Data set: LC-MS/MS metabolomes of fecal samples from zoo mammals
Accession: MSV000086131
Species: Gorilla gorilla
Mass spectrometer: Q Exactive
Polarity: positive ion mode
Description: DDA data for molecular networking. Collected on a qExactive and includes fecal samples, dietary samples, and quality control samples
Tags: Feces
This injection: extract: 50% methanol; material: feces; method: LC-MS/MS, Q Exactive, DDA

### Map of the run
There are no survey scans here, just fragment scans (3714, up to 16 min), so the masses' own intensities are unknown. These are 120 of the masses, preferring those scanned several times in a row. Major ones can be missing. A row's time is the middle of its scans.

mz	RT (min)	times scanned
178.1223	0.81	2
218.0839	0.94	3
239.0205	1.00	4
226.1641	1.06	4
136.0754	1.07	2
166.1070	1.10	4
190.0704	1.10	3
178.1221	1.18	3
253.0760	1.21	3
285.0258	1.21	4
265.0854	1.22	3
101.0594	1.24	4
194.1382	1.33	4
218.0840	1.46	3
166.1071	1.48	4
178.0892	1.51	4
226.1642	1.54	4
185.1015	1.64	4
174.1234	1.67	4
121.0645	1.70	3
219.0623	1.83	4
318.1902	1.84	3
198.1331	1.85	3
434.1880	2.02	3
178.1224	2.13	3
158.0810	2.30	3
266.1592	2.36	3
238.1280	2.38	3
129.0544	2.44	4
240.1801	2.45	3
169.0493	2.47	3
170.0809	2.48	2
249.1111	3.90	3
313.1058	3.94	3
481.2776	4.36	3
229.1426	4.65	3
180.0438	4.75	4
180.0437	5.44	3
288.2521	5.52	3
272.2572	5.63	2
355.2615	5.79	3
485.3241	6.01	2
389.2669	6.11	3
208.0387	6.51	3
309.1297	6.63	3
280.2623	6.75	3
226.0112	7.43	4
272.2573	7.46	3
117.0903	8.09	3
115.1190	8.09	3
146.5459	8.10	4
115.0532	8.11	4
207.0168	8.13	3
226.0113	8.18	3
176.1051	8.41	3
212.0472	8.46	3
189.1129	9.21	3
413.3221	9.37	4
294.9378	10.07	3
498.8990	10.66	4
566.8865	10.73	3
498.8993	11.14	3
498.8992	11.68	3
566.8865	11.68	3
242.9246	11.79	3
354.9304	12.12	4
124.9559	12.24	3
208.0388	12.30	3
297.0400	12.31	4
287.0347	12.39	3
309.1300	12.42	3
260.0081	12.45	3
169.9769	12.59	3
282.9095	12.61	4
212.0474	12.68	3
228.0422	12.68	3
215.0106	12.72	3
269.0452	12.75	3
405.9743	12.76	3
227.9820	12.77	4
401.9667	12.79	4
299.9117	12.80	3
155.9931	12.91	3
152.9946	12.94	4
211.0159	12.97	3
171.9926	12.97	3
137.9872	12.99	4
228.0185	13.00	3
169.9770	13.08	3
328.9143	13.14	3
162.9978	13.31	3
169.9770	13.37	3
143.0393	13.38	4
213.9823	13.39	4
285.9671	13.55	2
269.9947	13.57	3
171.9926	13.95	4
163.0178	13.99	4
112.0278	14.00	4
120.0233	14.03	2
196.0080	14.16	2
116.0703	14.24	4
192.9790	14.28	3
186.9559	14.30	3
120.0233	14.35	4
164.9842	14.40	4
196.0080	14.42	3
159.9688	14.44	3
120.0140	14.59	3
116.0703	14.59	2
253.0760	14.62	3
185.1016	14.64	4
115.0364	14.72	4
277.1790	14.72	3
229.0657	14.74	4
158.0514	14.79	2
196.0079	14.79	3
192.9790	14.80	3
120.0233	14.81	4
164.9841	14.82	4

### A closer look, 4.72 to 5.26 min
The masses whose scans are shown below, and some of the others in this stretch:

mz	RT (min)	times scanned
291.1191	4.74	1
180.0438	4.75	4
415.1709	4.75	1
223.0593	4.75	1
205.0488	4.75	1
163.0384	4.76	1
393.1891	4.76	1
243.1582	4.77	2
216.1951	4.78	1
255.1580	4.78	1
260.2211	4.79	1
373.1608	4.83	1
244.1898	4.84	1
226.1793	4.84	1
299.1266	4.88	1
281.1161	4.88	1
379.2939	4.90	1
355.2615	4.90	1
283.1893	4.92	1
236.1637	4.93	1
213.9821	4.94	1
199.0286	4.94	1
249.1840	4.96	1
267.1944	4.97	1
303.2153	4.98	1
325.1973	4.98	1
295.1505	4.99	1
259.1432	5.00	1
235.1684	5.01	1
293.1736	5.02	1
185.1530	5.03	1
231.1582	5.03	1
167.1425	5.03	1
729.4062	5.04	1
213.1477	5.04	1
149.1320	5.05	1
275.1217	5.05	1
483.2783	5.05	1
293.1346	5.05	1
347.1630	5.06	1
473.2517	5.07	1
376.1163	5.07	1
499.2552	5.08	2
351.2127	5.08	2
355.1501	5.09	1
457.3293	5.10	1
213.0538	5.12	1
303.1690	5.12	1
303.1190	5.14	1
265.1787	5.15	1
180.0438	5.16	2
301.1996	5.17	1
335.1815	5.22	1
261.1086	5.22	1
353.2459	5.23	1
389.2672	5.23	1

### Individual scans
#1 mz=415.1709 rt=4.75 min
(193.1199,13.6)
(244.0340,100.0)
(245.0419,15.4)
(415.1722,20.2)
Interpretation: C21H28NaO7+; most likely C21H28O7 as [M+Na]+. No structure assigned. (p = 0.99). Likely class: Coumarins and derivatives.
Peak assignments: 193.1199 C10H18NaO2+; 244.0340 C11H9NaO5+•; 245.0419 C11H10NaO5+; 415.1722 C21H28NaO7+ precursor
Chance of each structure for C21H28O7 [M+Na]+: CC(=CCOc1c(CCC(=O)O)c(O)cc2occc12)CCC(O)C(C)(C)O 0.14; COc1cc2ccc(=O)oc2c(OC)c1OCC=C(C)CCC(O)C(C)(C)O (in silico) 0.12; Altissimacoumarin C, COc1cc2ccc(=O)oc2c(OC)c1OCC(O)C(C)(O)CCC=C(C)C 0.05; not listed 0.69

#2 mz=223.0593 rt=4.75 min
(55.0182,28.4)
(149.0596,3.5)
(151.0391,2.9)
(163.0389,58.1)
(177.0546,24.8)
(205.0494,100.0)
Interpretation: C11H11O5+; most likely C11H10O5 as [M+H]+. No structure assigned. (p = 0.92).
Peak assignments: 55.0182 C3H3O+; 163.0389 C9H7O3+ (loss of C2H4O2); 177.0546 C10H9O3+ (loss of CH2O2); 205.0494 C11H9O4+ (loss of H2O)

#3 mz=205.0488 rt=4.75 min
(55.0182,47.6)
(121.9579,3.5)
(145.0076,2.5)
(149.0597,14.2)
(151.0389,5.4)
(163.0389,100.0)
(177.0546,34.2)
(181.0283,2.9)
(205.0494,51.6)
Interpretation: Elutes with scan 2, and the two masses fit one molecule, C11H10O5, as [M+H]+ there and [M+H-H2O]+ here. So this ion is probably C11H9O4+.
Peak assignments: 55.0182 C3H3O+; 149.0597 C9H9O2+ (loss of C2O2); 151.0389 C8H7O3+ (loss of C3H2O); 163.0389 C9H7O3+ (loss of C2H2O); 177.0546 C10H9O3+ (loss of CO); 205.0494 C11H9O4+ precursor

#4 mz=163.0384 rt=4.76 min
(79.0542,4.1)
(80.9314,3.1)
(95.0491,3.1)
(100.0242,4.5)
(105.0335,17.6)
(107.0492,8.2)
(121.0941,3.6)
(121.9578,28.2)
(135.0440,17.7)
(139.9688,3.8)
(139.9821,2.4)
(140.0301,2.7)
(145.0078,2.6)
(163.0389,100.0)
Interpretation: Ion formula probably C9H7O3+. (p = 0.61).
Peak assignments: 79.0542 C6H7+ (loss of C3O3); 105.0335 C7H5O+ (loss of C2H2O2); 107.0492 C7H7O+ (loss of C2O2); 135.0440 C8H7O2+ (loss of CO); 163.0389 C9H7O3+ precursor

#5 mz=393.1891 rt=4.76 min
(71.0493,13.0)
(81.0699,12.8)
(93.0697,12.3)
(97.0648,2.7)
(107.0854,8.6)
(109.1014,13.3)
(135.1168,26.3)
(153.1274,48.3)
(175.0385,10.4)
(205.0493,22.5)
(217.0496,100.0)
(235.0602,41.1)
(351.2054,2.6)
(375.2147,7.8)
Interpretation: Elutes with scan 1, and together they fit one molecule, C21H28O7, as [M+Na]+ there and [M+H]+ here. The ion is then C21H29O7+.
Peak assignments: 71.0493 C4H7O+; 81.0699 C6H9+; 93.0697 C7H9+; 107.0854 C8H11+; 109.1014 C8H13+; 135.1168 C10H15+; 153.1274 C10H17O+; 175.0385 C10H7O3+; 205.0493 C11H9O4+; 217.0496 C12H9O4+; 235.0602 C12H11O5+
Chance of each structure for C21H28O7 [M+H]+: CC(=CCOc1c(CCC(=O)O)c(O)cc2occc12)CCC(O)C(C)(C)O 0.06; Cochlearol P, CC12CCC(O)C(C)(C)C1CCC(CC(=O)c1cc(O)ccc1O)(C(=O)O)O2 0.04; not listed 0.90

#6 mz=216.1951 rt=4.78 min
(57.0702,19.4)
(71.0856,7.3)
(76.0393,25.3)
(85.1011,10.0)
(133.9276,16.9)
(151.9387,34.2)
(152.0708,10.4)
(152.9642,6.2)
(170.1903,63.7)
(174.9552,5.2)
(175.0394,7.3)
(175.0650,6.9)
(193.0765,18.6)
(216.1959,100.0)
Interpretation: C12H26NO2+; most likely C12H25NO2 as [M+H]+. No structure assigned. (p = 1.00). Likely class: Carboxylic acids and derivatives.
Peak assignments: 57.0702 C4H9+; 71.0856 C5H11+; 76.0393 C2H6NO2+; 85.1011 C6H13+; 170.1903 C11H24N+ (loss of CH2O2); 216.1959 C12H26NO2+ precursor

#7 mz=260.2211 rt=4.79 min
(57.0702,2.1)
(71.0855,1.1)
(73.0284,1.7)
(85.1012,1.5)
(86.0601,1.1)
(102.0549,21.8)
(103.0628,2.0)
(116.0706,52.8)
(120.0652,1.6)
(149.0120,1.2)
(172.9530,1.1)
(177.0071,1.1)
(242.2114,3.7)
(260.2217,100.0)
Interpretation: C14H30NO3+; most likely C14H29NO3 as [M+H]+. No structure assigned. (p = 0.90).
Peak assignments: 102.0549 C4H8NO2+; 116.0706 C5H10NO2+; 242.2114 C14H28NO2+ (loss of H2O); 260.2217 C14H30NO3+ precursor

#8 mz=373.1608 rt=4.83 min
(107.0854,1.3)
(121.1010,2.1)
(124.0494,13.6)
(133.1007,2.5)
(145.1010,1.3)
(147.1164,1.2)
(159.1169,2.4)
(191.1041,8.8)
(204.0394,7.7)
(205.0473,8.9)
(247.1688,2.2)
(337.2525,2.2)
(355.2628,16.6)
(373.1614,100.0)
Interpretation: Ion formula probably C19H26NaO6+. (p = 0.86).
Peak assignments: 107.0854 C8H11+; 121.1010 C9H13+; 133.1007 C10H13+; 145.1010 C11H13+; 147.1164 C11H15+; 159.1169 C12H15+; 191.1041 C10H16NaO2+; 204.0394 C9H9NaO4+•; 205.0473 C9H10NaO4+; 247.1688 C16H23O2+; 373.1614 C19H26NaO6+ precursor

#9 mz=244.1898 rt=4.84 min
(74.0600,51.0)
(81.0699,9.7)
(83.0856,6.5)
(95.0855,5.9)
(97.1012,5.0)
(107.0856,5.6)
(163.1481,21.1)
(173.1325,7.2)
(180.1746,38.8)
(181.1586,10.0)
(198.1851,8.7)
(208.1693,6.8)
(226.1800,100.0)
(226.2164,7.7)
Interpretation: C13H26NO3+; most likely C13H25NO3 as [M+H]+. No structure assigned. (p = 0.96). Likely class: Fatty Acyls.
Peak assignments: 74.0600 C3H8NO+; 81.0699 C6H9+; 83.0856 C6H11+; 95.0855 C7H11+; 97.1012 C7H13+; 107.0856 C8H11+; 163.1481 C12H19+; 173.1325 C13H17+; 180.1746 C12H22N+ (loss of CH2O2 + H2O); 181.1586 C12H21O+ (loss of CH5NO2); 198.1851 C12H24NO+ (loss of CH2O2); 208.1693 C13H22NO+ (loss of 2 H2O); 226.1800 C13H24NO2+ (loss of H2O)
Chance of each structure for C13H25NO3 [M+H]+: 13-amino-13-oxotridecanoic acid, NC(=O)CCCCCCCCCCCC(=O)O (in silico) 0.21; not listed 0.79

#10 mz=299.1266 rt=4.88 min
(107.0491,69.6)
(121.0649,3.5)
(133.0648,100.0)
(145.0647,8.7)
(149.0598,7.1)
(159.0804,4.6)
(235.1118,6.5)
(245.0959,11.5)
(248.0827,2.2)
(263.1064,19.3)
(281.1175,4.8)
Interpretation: Enterolactone, C18H18O4, [M+H]+, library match (level 2). SMILES c1(O)cccc(CC2COC(=O)C2Cc2cccc(O)c2)c1. Belongs to Lignans, neolignans and related compounds > Furanoid lignans.
Peak assignments: 107.0491 C7H7O+; 121.0649 C8H9O+; 133.0648 C9H9O+; 145.0647 C10H9O+; 149.0598 C9H9O2+; 159.0804 C11H11O+; 235.1118 C17H15O+ (loss of CH2O2 + H2O); 245.0959 C18H13O+ (loss of 3 H2O); 263.1064 C18H15O2+ (loss of 2 H2O); 281.1175 C18H17O3+ (loss of H2O)

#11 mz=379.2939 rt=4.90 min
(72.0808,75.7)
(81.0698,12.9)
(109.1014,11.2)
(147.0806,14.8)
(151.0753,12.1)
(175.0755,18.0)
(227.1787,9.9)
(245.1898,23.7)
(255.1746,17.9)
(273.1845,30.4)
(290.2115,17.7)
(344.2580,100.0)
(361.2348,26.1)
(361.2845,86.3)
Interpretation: C22H39N2O3+; most likely C22H38N2O3 as [M+H]+. No structure assigned. (p = 0.88).
Peak assignments: 72.0808 C4H10N+; 81.0698 C6H9+; 109.1014 C8H13+; 147.0806 C10H11O+; 151.0753 C9H11O2+; 175.0755 C11H11O2+; 245.1898 C17H25O+; 290.2115 C18H28NO2+ (loss of C4H11NO); 344.2580 C22H34NO2+ (loss of H2O + NH3); 361.2845 C22H37N2O2+ (loss of H2O)

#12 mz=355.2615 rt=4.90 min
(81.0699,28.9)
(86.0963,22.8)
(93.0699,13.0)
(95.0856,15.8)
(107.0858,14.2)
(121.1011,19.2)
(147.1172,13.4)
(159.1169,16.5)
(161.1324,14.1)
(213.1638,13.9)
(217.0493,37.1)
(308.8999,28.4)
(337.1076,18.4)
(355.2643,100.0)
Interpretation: Small ions: 161.1324 C12H17+, 159.1169 C12H15+, 147.1172 C11H15+, 121.1011 C9H13+, 107.0858 C8H11+, 95.0856 C7H11+, 93.0699 C7H9+, 86.0963 C5H12N+, 81.0699 C6H9+. Commonly read as 86.0963 (leucine or isoleucine immonium), though other structures fit.

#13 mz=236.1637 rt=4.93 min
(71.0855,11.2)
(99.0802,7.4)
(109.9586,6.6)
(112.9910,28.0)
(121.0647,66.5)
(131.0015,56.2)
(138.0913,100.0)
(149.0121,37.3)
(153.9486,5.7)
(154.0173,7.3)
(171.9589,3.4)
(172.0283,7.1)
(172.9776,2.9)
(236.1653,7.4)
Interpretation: Ion formula probably C14H22NO2+. This ion alone may not settle the call. (p = 0.85).
Peak assignments: 71.0855 C5H11+; 99.0802 C6H11O+; 121.0647 C8H9O+; 138.0913 C8H12NO+ (loss of C6H10O); 236.1653 C14H22NO2+ precursor

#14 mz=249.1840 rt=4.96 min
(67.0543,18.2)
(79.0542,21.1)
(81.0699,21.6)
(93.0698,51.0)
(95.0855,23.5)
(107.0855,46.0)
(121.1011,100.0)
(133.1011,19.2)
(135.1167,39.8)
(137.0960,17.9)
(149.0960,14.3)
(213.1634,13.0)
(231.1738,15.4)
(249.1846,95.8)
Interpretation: Ion formula C16H25O2+; adduct and structure open. (p = 1.00).
Peak assignments: 67.0543 C5H7+; 79.0542 C6H7+; 81.0699 C6H9+; 93.0698 C7H9+; 95.0855 C7H11+; 107.0855 C8H11+; 121.1011 C9H13+; 133.1011 C10H13+; 135.1167 C10H15+; 137.0960 C9H13O+; 149.0960 C10H13O+; 213.1634 C16H21+ (loss of 2 H2O); 231.1738 C16H23O+ (loss of H2O); 249.1846 C16H25O2+ precursor

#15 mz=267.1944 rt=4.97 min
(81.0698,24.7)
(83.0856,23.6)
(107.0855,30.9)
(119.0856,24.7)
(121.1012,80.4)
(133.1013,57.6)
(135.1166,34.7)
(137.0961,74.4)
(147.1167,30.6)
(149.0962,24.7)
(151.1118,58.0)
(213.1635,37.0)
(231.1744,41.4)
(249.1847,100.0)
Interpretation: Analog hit: FA 18:2;O3 | [M+H-2H2O]+ | delta -26.0157 | -C2H2. That gives C16H27O3+. The formula is firmer than the structure.
Peak assignments: 81.0698 C6H9+; 83.0856 C6H11+; 107.0855 C8H11+; 119.0856 C9H11+; 121.1012 C9H13+; 133.1013 C10H13+; 135.1166 C10H15+; 137.0961 C9H13O+; 147.1167 C11H15+; 149.0962 C10H13O+; 151.1118 C10H15O+; 213.1635 C16H21+ (loss of 3 H2O); 231.1744 C16H23O+ (loss of 2 H2O); 249.1847 C16H25O2+ (loss of H2O)

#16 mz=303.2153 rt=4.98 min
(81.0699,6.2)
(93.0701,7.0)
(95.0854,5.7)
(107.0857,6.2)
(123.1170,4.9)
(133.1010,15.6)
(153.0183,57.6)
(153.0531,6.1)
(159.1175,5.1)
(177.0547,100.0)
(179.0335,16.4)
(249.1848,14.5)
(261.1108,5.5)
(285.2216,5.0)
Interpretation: Ion formula probably C16H31O5+.

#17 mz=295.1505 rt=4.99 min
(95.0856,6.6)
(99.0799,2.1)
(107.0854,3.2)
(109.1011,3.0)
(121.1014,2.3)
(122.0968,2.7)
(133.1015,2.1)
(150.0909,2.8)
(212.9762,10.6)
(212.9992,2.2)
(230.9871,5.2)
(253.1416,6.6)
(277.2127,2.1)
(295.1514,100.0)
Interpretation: Ion formula probably C14H24NaO5+. This ion alone may not settle the call. (p = 0.70).
Peak assignments: 95.0856 C7H11+; 99.0799 C6H11O+; 107.0854 C8H11+; 109.1011 C8H13+; 121.1014 C9H13+; 133.1015 C10H13+; 253.1416 C12H22NaO4+ (loss of C2H2O); 295.1514 C14H24NaO5+ precursor

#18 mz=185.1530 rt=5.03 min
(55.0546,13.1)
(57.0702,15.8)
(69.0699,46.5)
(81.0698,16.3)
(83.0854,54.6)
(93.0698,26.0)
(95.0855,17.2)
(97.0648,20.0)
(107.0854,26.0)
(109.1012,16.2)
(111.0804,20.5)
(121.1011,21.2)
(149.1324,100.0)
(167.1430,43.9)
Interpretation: Likely delta-Undecalactone, CCCCCCC1CCCC(=O)O1 or a close isomer (C11H20O2, [M+H]+). (p = 0.73). Likely class: Lactones.
Peak assignments: 55.0546 C4H7+; 57.0702 C4H9+; 69.0699 C5H9+; 81.0698 C6H9+; 83.0854 C6H11+; 93.0698 C7H9+; 95.0855 C7H11+ (loss of C4H10O2); 97.0648 C6H9O+ (loss of C5H12O); 107.0854 C8H11+; 109.1012 C8H13+ (loss of C3H8O2); 111.0804 C7H11O+ (loss of C4H10O); 121.1011 C9H13+; 149.1324 C11H17+ (loss of 2 H2O); 167.1430 C11H19O+ (loss of H2O)
Chance of each structure: delta-Undecalactone, CCCCCCC1CCCC(=O)O1 as [M+H]+ 0.23; 3S-hydroxy-undecanoic acid, CCCCCCCCC(O)CC(=O)O as [M+H-H2O]+ 0.05; gamma-Undecalactone, CCCCCCCC1CCC(=O)O1 as [M+H]+ 0.05; CCCCCCC1(C)CCC(=O)O1 as [M+H]+ 0.04; not listed 0.63

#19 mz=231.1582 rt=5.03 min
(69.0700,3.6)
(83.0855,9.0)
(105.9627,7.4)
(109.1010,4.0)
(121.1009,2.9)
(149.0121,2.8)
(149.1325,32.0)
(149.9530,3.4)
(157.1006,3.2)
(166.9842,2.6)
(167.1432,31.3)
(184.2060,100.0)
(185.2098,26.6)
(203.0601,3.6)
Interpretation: C12H23O4+; most likely C12H22O4 as [M+H]+. No structure assigned. Some main peaks are unassigned, so the spectrum may be mixed.

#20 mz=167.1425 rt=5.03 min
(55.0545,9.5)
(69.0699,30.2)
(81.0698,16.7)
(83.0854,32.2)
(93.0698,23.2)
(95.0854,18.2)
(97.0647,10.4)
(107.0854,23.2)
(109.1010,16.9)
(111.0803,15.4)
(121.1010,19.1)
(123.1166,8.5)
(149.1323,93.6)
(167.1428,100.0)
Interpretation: Comes out with scan 18, and together they fit one molecule, C11H20O2, as [M+H]+ there and [M+H-H2O]+ here. So this ion is probably C11H19O+.
Peak assignments: 55.0545 C4H7+; 69.0699 C5H9+ (loss of C6H10O); 81.0698 C6H9+ (loss of C5H10O); 83.0854 C6H11+ (loss of C5H8O); 93.0698 C7H9+ (loss of C4H10O); 95.0854 C7H11+ (loss of C4H8O); 97.0647 C6H9O+ (loss of C5H10); 107.0854 C8H11+ (loss of C3H8O); 109.1010 C8H13+ (loss of C3H6O); 111.0803 C7H11O+ (loss of C4H8); 121.1010 C9H13+ (loss of C2H6O); 123.1166 C9H15+ (loss of C2H4O); 149.1323 C11H17+ (loss of H2O); 167.1428 C11H19O+ precursor

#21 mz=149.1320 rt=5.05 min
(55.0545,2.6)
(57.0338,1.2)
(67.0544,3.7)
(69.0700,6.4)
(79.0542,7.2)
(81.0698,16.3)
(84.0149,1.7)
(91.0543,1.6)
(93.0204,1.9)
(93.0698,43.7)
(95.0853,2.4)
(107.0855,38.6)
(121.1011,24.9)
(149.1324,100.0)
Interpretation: Comes out with scan 18, and the two masses fit one molecule, C11H20O2, as [M+H]+ there and [M+H-2H2O]+ here. So this ion is probably C11H17+.
Peak assignments: 55.0545 C4H7+ (loss of C7H10); 67.0544 C5H7+ (loss of C6H10); 69.0700 C5H9+ (loss of C6H8); 79.0542 C6H7+ (loss of C5H10); 81.0698 C6H9+ (loss of C5H8); 93.0698 C7H9+ (loss of C4H8); 95.0853 C7H11+ (loss of C4H6); 107.0855 C8H11+ (loss of C3H6); 121.1011 C9H13+ (loss of C2H4); 149.1324 C11H17+ precursor

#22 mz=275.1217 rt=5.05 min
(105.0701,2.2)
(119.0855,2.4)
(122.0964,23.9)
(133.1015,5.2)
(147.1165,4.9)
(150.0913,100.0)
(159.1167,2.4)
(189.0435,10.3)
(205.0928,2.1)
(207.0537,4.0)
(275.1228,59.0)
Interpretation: Appears at about the same time as scan 19, and the two masses fit one molecule, C12H22O4, as [M+H]+ there and [M+2Na-H]+ here. Going by this scan only: Candidate ion formulas, none certain: C11H19N2O6+ 0.67. If right, neutral C11H18N2O6, [M+H]+. If C11H19N2O6+: peaks explained: 150.0913 C9H12NO+, 133.1015 C10H13+, 122.0964 C8H12N+.

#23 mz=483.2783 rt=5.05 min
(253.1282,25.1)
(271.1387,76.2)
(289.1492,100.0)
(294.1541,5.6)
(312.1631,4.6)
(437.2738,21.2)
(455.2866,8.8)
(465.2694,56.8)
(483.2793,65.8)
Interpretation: Mass differences fit H2O to 465.2694, CH2O2 to 437.2738.

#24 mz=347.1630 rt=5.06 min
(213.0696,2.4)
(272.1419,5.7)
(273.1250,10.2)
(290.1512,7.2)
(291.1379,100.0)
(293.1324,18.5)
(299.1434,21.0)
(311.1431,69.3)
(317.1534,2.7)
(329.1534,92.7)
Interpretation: Formula only (level 4): ion C23H23O3+; adduct uncertain.
Peak assignments: 291.1379 C20H19O2+ (loss of C3H4O); 293.1324 C23H17+ (loss of 3 H2O); 299.1434 C22H19O+ (loss of CH4O2); 311.1431 C23H19O+ (loss of 2 H2O); 329.1534 C23H21O2+ (loss of H2O)

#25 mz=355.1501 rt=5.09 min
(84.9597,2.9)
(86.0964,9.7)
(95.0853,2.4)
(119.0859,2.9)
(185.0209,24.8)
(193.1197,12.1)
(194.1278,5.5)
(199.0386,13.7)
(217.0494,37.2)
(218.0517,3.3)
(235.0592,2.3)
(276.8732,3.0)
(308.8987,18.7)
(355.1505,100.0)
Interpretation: Small ions: 119.0859 C9H11+, 95.0853 C7H11+, 86.0964 C5H12N+. Commonly read as 86.0964 (leucine or isoleucine immonium), though other structures fit.

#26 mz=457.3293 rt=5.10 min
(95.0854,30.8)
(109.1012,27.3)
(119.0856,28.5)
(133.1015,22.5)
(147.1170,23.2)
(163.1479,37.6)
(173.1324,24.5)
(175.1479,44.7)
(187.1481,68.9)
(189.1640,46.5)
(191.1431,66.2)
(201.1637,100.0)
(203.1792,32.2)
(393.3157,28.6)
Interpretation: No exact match. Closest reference: arjunic acid, CC1(C)CCC2(C(=O)O)CCC3(C)C(=CCC4C5(C)CC(O)C(O)C(C)(C)C5CCC43C)C2C1O ([M+H-H2O]+ 471.3469), shifted by -14.0157 (-CH2). Ion formula C29H45O4+. The link is tentative.
Peak assignments: 95.0854 C7H11+; 109.1012 C8H13+; 119.0856 C9H11+; 133.1015 C10H13+; 147.1170 C11H15+; 163.1479 C12H19+; 173.1324 C13H17+; 175.1479 C13H19+; 187.1481 C14H19+; 189.1640 C14H21+; 191.1431 C13H19O+; 201.1637 C15H21+; 203.1792 C15H23+; 393.3157 C28H41O+ (loss of CH2O2 + H2O)

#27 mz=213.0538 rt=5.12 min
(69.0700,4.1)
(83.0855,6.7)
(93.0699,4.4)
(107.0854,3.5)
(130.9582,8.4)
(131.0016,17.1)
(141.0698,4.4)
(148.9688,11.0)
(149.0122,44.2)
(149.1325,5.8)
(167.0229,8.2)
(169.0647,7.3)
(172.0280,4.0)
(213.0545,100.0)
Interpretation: Ion formula C13H9O3+; adduct and structure open.

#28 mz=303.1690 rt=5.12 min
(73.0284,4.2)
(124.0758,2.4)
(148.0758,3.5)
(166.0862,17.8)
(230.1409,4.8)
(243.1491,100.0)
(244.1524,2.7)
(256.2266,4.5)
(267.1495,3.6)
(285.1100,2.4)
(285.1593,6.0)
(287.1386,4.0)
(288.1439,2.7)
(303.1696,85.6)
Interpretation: [M+H]+ of C17H22N2O3; a weak lead is CCC1=C(C)C(=O)NC1=Cc1[nH]c(C)c(CCC(=O)O)c1C or something close to it. (p = 0.51). Likely class: Tetrapyrroles and derivatives.
Peak assignments: 73.0284 C3H5O2+; 166.0862 C9H12NO2+; 243.1491 C15H19N2O+ (loss of C2H4O2); 285.1593 C17H21N2O2+ (loss of H2O); 287.1386 C16H19N2O3+ (loss of CH4); 303.1696 C17H23N2O3+ precursor
Chance of each structure for C17H22N2O3 [M+H]+: CCC1=C(C)C(=O)NC1=Cc1[nH]c(C)c(CCC(=O)O)c1C 0.29; CCC1=C(CC)C(=Cc2[nH]cc(CCC(=O)O)c2C)NC1=O 0.05; CCC1=C(C)C(=O)NC1=Cc1cc(C)c(CCCC(=O)O)[nH]1 0.04; not listed 0.62

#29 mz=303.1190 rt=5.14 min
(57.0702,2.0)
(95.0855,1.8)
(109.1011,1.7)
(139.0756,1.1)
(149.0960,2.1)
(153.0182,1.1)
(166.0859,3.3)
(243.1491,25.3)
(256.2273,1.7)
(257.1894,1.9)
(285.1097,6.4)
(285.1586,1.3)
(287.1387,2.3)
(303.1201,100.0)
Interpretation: Ion formula probably C15H20NaO5+. This scan alone may not settle the call.

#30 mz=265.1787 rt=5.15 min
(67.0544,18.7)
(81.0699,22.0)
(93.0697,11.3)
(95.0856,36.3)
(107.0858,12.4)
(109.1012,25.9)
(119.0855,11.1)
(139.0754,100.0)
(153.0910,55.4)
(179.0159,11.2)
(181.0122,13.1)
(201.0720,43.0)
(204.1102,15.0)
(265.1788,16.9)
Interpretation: Ion formula C16H25O3+; adduct and structure open. May be an in-source fragment. (p = 1.00).
Peak assignments: 67.0544 C5H7+; 81.0699 C6H9+; 93.0697 C7H9+; 95.0856 C7H11+; 107.0858 C8H11+; 109.1012 C8H13+; 119.0855 C9H11+; 139.0754 C8H11O2+; 153.0910 C9H13O2+; 265.1788 C16H25O3+ precursor

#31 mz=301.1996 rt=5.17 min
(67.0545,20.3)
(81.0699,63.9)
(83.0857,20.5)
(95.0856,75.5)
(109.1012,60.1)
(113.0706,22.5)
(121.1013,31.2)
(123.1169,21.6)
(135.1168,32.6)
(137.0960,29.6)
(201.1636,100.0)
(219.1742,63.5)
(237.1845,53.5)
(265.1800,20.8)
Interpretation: C16H29O5+; most likely C16H28O5 as [M+H]+. No structure assigned. (p = 0.96).
Peak assignments: 67.0545 C5H7+; 81.0699 C6H9+; 83.0857 C6H11+; 95.0856 C7H11+; 109.1012 C8H13+; 121.1013 C9H13+; 123.1169 C9H15+; 135.1168 C10H15+; 137.0960 C9H13O+; 201.1636 C15H21+; 219.1742 C15H23O+; 237.1845 C15H25O2+ (loss of CH2O2 + H2O); 265.1800 C16H25O3+ (loss of 2 H2O)
Chance of each structure for C16H28O5 [M+H]+: O=C(O)CCCCCCCC(=O)CCCCCCC(=O)O (in silico) 0.11; not listed 0.89

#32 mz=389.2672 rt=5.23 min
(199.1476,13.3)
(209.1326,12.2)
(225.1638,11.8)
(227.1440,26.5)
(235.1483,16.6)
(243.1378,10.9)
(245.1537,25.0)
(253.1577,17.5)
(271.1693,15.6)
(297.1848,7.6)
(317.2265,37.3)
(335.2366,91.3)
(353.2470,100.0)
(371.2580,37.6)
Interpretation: Ion formula C24H37O4+; adduct and structure open. (p = 1.00). Likely class: Steroids and steroid derivatives.
Peak assignments: 199.1476 C15H19+; 209.1326 C16H17+; 225.1638 C17H21+; 243.1378 C16H19O2+; 245.1537 C16H21O2+; 271.1693 C18H23O2+; 317.2265 C24H29+; 335.2366 C24H31O+ (loss of 3 H2O); 353.2470 C24H33O2+ (loss of 2 H2O); 371.2580 C24H35O3+ (loss of H2O)

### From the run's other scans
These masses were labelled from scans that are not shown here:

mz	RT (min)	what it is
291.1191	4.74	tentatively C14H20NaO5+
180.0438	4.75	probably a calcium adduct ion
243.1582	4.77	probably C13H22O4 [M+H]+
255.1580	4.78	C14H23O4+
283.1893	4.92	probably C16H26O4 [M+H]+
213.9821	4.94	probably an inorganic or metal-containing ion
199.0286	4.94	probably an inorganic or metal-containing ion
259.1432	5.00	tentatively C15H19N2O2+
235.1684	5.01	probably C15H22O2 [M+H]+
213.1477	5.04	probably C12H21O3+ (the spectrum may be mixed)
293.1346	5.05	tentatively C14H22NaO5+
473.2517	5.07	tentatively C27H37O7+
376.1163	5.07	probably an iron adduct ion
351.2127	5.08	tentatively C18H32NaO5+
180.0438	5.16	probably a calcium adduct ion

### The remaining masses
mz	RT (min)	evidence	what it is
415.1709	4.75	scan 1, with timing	probably [M+Na]+ of the molecule that gives 393.1891 (C21H28O7)
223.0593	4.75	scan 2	probably C11H10O5 [M+H]+
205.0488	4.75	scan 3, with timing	probably [M+H-H2O]+ of the molecule that gives 223.0593 (C11H10O5)
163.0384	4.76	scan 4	tentatively C9H7O3+
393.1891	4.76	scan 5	probably C21H28O7 [M+H]+
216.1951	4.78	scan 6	probably C12H25NO2 [M+H]+
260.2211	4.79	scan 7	probably C14H29NO3 [M+H]+
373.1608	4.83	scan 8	tentatively C19H26NaO6+
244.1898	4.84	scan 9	probably C13H25NO3 [M+H]+
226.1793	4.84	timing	probably [M+H-H2O]+ of the molecule that gives 244.1898 (C13H25NO3)
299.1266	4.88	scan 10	putatively Enterolactone, C18H18O4 [M+H]+
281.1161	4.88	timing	probably [M+H-H2O]+ of the molecule that gives 299.1266 (putatively Enterolactone)
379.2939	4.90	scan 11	probably C22H38N2O3 [M+H]+
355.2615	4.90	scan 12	not assigned
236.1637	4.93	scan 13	tentatively C14H22NO2+
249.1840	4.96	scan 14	C16H25O2+
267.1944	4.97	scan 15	C16H27O3+
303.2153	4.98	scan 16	tentatively C16H31O5+
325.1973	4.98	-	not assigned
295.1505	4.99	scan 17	tentatively C14H24NaO5+
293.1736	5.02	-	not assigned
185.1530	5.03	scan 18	likely delta-Undecalactone or an isomer, C11H20O2 [M+H]+
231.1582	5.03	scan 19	probably C12H22O4 [M+H]+ (the spectrum may be mixed)
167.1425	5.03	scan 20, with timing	probably [M+H-H2O]+ of the molecule that gives 185.1530 (likely delta-Undecalactone or an isomer)
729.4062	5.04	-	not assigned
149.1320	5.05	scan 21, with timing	probably [M+H-2H2O]+ of the molecule that gives 185.1530 (likely delta-Undecalactone or an isomer)
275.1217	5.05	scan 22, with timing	probably [M+2Na-H]+ of the molecule that gives 231.1582 (C12H22O4)
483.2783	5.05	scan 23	not assigned
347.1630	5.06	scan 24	C23H23O3+
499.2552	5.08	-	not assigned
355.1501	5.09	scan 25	not assigned
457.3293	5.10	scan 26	C29H45O4+
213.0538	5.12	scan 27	probably C13H9O3+
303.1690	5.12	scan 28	tentatively CCC1=C(C)C(=O)NC1=Cc1[nH]c(C)c(CCC(=O)O)c1C or an isomer, C17H22N2O3 [M+H]+
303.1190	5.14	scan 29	tentatively C15H20NaO5+
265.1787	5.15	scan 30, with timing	probably [M+H-2H2O]+ of the molecule that gives 301.1996 (C16H28O5)
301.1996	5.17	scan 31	probably C16H28O5 [M+H]+
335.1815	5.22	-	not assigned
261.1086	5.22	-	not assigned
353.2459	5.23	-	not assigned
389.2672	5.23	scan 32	C24H37O4+

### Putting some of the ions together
- At 4.75 min, 2 masses probably come from one molecule, C11H10O5: 223.0593 [M+H]+ and 205.0488 [M+H-H2O]+.
- At 4.76 min, 2 masses probably come from one molecule, C21H28O7: 393.1891 [M+H]+ and 415.1709 [M+Na]+.
- At 4.84 min, 2 masses probably come from one molecule, C13H25NO3: 244.1898 [M+H]+ and 226.1793 [M+H-H2O]+.
- At 4.88 min, 2 masses probably come from one molecule, putatively Enterolactone (C18H18O4): 299.1266 [M+H]+ and 281.1161 [M+H-H2O]+.
- At 5.03 min, 3 masses probably come from one molecule, likely delta-Undecalactone or an isomer (C11H20O2): 185.1530 [M+H]+, 167.1425 [M+H-H2O]+ and 149.1320 [M+H-2H2O]+.
- At 5.03 min, 2 masses probably come from one molecule, C12H22O4: 231.1582 [M+H]+ and 275.1217 [M+2Na-H]+.
- At 5.17 min, 2 masses probably come from one molecule, C16H28O5: 301.1996 [M+H]+ and 265.1787 [M+H-2H2O]+.